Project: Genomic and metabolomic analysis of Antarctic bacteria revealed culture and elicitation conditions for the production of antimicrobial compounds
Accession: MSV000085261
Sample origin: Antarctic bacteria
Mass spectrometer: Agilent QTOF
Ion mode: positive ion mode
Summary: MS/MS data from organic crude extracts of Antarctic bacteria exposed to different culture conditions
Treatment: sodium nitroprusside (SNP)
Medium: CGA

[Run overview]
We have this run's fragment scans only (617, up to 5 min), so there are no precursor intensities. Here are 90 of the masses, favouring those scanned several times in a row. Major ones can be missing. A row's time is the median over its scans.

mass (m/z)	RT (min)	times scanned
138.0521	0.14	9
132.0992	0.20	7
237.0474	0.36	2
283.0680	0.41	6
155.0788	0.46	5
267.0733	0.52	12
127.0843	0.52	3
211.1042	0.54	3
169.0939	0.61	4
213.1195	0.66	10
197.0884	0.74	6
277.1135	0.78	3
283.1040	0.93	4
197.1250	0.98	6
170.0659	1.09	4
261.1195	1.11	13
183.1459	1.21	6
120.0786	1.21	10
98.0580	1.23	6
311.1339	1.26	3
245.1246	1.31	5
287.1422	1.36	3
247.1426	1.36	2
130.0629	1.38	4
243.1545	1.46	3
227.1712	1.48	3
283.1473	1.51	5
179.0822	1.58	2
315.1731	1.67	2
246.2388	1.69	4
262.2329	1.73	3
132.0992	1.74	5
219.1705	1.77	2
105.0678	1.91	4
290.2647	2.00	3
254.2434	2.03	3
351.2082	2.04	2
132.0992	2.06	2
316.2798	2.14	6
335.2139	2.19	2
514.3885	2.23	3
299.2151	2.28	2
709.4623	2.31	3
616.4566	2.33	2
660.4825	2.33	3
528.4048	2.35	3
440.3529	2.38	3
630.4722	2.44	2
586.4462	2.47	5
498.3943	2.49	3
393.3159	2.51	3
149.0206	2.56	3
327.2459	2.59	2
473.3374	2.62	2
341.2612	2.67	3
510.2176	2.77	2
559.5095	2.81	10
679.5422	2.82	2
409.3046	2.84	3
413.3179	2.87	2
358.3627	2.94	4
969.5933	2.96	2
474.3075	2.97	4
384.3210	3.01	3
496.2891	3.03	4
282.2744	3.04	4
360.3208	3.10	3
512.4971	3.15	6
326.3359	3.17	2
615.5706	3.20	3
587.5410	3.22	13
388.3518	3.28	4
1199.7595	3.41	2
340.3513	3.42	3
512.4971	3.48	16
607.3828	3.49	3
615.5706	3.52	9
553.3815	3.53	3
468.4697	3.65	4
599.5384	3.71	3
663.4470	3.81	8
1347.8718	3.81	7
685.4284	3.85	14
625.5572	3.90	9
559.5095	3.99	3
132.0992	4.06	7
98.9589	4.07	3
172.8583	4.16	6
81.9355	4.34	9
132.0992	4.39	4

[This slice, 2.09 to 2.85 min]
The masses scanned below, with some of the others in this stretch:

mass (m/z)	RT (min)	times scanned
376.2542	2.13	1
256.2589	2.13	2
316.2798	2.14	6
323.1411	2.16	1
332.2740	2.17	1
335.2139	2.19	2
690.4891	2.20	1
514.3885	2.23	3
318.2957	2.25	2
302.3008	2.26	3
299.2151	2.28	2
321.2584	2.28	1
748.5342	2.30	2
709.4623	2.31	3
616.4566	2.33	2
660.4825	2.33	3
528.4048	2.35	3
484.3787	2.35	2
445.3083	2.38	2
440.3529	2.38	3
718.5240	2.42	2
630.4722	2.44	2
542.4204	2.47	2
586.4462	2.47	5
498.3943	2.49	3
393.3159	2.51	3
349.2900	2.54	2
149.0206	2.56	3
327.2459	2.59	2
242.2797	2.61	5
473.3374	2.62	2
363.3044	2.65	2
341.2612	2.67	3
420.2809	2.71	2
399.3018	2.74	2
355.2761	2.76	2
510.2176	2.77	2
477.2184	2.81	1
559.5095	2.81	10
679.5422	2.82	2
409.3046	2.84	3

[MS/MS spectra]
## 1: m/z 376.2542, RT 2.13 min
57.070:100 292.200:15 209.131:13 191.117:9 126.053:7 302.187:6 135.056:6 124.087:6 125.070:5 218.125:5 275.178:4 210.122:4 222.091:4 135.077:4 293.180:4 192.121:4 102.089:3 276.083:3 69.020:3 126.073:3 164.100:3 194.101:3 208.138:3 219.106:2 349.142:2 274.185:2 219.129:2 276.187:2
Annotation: [M+H]+ of C21H33N3O3, probably CC(C)(C)C(=O)Nc1cc(NC(=O)C(C)(C)C)cc(NC(=O)C(C)(C)C)c1. Likely class: Benzene and substituted derivatives.
Assigned peaks: 302.187 C17H24N3O2+; 292.200 C16H26N3O2+ (*Nc1cc(NC(=O)C(C)(C)C)cc(NC(=O)C(C)(C)C)c1); 210.122 C10H16N3O2+; 191.117 C11H15N2O+; 135.077 C4H11N2O3+; 135.056 C7H7N2O+; 126.053 C6H8NO2+; 125.070 C6H9N2O+; 124.087 C6H10N3+; 57.070 C4H9+ (*C(C)(C)C)
Chance of each structure for C21H33N3O3 [M+H]+: CC(C)(C)C(=O)Nc1cc(NC(=O)C(C)(C)C)cc(NC(=O)C(C)(C)C)c1 71%; not listed 29%

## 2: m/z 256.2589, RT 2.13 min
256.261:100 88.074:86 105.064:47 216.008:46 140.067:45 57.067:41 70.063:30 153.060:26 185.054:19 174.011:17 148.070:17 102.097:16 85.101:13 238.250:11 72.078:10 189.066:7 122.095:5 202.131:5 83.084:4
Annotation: Mass differences fit H2O to 238.250.

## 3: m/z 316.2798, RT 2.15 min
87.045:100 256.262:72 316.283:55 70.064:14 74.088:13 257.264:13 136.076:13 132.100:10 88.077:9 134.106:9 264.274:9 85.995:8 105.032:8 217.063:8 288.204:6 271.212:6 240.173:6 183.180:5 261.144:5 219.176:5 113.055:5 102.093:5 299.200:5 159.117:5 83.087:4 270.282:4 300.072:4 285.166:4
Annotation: Fragments with one fitting formula: 88.077 C4H10NO+, 87.045 C4H7O2+, 70.064 C4H8N+.

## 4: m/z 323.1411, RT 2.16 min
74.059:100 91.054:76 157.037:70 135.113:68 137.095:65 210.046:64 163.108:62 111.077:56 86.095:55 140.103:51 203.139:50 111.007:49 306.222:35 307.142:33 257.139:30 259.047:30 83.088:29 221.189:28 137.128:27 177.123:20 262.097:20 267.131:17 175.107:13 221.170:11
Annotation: Fragments with one fitting formula: 91.054 C7H7+, 86.095 C5H12N+, 74.059 C3H8NO+. Commonly read as 91.054 (benzyl or tropylium), 86.095 (leucine or isoleucine immonium), though other structures fit.

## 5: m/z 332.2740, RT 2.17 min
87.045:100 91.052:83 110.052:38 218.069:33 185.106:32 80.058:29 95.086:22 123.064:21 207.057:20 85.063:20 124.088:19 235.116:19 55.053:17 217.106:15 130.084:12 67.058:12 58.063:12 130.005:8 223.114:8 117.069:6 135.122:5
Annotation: Fragments with one fitting formula: 95.086 C7H11+, 87.045 C4H7O2+, 55.053 C4H7+.

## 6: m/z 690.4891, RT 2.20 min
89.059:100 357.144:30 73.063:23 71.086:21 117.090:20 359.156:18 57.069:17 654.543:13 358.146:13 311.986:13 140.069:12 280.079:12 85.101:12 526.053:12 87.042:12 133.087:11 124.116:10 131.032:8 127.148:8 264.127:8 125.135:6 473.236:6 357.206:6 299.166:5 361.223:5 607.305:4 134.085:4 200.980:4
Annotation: Fragments with one fitting formula: 127.148 C9H19+, 89.059 C4H9O2+, 87.042 C4H7O2+, 85.101 C6H13+, 71.086 C5H11+, 57.069 C4H9+. Commonly read as 89.059 (polyethylene glycol unit), though other structures fit. Candidate ion formulas, none certain: C40H68NO8+, score 0.27.

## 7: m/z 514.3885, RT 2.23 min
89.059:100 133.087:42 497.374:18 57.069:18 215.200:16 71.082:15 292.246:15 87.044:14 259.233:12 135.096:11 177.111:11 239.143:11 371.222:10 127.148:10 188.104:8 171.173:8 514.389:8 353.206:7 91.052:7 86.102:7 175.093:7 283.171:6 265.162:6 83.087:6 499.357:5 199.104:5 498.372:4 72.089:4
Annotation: [M+NH4]+ of C25H52O9; best candidate, uncertain: CCCCCCCCCOCCOCCOCCOCCOCCOCCOCCOCCO. Likely class: Organooxygen compounds.
Assigned peaks: 514.389 C25H56NO9+ (precursor); 292.246 C15H34NO4+; 265.162 C12H25O6+; 239.143 C17H19O+; 215.200 C13H27O2+; 177.111 C8H17O4+; 171.173 C11H23O+; 133.087 C6H13O3+; 127.148 C9H19+; 89.059 C4H9O2+; 87.044 C4H7O2+; 83.087 C6H11+; 57.069 C4H9+
Chance of each structure for C25H52O9 [M+NH4]+: CCCCCCCCCOCCOCCOCCOCCOCCOCCOCCOCCO 59%; not listed 41%

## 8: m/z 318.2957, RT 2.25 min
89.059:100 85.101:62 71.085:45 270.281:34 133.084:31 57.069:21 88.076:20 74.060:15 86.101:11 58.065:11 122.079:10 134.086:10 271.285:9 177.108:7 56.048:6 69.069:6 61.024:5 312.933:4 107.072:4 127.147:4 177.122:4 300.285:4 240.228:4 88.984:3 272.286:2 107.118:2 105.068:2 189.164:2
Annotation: Tentative composition C18H40NO3+.
Assigned peaks: 270.281 C17H36NO+; 127.147 C9H19+; 88.076 C4H10NO+; 85.101 C6H13+; 74.060 C3H8NO+; 71.085 C5H11+; 69.069 C5H9+; 58.065 C3H8N+; 57.069 C4H9+

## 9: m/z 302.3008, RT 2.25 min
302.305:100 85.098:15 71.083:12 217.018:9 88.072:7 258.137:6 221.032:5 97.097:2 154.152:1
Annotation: Tentative composition C18H40NO2+. This scan alone may not settle the call.

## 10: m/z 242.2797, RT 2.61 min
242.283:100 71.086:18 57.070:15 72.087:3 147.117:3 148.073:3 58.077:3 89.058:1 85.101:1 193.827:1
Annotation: Unknown.

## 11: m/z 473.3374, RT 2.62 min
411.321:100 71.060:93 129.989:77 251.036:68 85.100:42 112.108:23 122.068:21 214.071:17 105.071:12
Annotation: Fragments with one fitting formula: 85.100 C6H13+, 71.060 C3H7N2+.

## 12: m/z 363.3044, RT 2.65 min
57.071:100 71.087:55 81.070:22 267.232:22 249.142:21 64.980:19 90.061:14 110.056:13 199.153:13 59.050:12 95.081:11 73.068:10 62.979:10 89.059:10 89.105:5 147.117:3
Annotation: Fragments with one fitting formula: 89.059 C4H9O2+, 81.070 C6H9+, 71.087 C5H11+, 59.050 C3H7O+, 57.071 C4H9+.

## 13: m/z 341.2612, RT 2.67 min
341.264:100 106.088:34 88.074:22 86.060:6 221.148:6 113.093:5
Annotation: Tentative composition C18H38NaO4+. This ion alone may not settle the call.

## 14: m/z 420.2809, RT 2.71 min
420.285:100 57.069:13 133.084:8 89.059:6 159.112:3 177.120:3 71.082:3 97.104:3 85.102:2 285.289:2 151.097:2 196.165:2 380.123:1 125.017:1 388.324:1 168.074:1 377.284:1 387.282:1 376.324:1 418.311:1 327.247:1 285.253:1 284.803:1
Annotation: Fragments with one fitting formula: 89.059 C4H9O2+, 85.102 C6H13+, 57.069 C4H9+. Commonly read as 89.059 (polyethylene glycol unit), though other structures fit.

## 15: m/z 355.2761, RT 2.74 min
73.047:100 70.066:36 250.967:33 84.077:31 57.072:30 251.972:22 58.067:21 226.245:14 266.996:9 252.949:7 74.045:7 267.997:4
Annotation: Likely siloxane background ion. This scan alone may not settle the call.

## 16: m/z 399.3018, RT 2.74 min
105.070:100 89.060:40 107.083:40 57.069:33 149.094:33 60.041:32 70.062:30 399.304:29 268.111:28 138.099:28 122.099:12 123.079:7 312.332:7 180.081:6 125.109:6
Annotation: Fragments with one fitting formula: 105.070 C8H9+, 89.060 C4H9O2+, 57.069 C4H9+. Commonly read as 89.060 (polyethylene glycol unit), though other structures fit.

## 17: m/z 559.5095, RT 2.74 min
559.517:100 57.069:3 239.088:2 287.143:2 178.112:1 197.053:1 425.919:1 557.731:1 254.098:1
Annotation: Ion formula C34H68N2NaO2+; adduct and structure open. This ion alone may not settle the call.

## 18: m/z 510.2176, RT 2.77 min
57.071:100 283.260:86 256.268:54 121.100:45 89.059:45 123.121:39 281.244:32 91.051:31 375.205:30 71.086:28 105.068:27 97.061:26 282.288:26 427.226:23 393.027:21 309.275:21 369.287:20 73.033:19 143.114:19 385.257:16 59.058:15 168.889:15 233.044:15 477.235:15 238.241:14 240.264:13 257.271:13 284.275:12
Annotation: Fragments with one fitting formula: 89.059 C4H9O2+, 71.086 C5H11+, 57.071 C4H9+. Commonly read as 89.059 (polyethylene glycol unit), though other structures fit.

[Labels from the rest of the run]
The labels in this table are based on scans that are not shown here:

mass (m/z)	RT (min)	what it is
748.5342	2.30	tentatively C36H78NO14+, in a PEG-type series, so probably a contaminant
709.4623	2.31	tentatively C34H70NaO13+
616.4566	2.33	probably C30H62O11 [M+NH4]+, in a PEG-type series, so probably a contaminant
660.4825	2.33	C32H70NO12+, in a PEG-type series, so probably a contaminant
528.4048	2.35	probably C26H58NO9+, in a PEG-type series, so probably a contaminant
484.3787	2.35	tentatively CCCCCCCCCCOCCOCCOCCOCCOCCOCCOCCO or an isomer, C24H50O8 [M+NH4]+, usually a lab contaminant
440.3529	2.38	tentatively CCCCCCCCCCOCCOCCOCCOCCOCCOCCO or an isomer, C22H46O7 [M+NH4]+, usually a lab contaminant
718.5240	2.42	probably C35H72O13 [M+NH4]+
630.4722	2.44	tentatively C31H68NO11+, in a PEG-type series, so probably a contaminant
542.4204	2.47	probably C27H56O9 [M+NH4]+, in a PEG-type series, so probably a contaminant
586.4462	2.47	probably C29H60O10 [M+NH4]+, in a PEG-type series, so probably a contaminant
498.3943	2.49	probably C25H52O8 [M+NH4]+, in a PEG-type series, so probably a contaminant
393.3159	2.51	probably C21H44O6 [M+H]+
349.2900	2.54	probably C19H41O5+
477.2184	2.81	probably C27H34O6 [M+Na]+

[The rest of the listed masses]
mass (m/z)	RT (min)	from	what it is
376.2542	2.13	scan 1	likely CC(C)(C)C(=O)Nc1cc(NC(=O)C(C)(C)C)cc(NC(=O)C(C)(C)C)c1, C21H33N3O3 [M+H]+, usually a lab contaminant
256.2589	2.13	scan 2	unassigned
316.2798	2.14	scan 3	unassigned
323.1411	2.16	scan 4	unassigned
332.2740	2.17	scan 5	unassigned
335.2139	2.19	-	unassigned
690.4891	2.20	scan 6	unassigned
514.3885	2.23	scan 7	tentatively CCCCCCCCCOCCOCCOCCOCCOCCOCCOCCOCCO, C25H52O9 [M+NH4]+, usually a lab contaminant
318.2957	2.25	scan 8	tentatively C18H40NO3+
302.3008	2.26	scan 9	tentatively C18H40NO2+
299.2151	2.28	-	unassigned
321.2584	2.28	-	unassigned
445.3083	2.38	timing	probably [M+Na]+ of the molecule that gives 440.3529 (tentatively CCCCCCCCCCOCCOCCOCCOCCOCCOCCO or an isomer), usually a lab contaminant
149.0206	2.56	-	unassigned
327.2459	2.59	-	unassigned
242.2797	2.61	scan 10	unassigned
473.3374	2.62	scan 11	unassigned
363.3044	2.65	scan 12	unassigned
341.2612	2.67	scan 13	tentatively C18H38NaO4+
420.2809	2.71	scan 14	unassigned
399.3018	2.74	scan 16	unassigned
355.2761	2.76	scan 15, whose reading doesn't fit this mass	unassigned
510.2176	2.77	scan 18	unassigned
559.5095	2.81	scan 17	probably C34H68N2NaO2+
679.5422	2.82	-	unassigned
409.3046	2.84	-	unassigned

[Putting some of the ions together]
- At 2.38 min, 2 masses probably come from one molecule, tentatively CCCCCCCCCCOCCOCCOCCOCCOCCOCCO or an isomer (C22H46O7), usually a lab contaminant: 440.3529 [M+NH4]+ and 445.3083 [M+Na]+.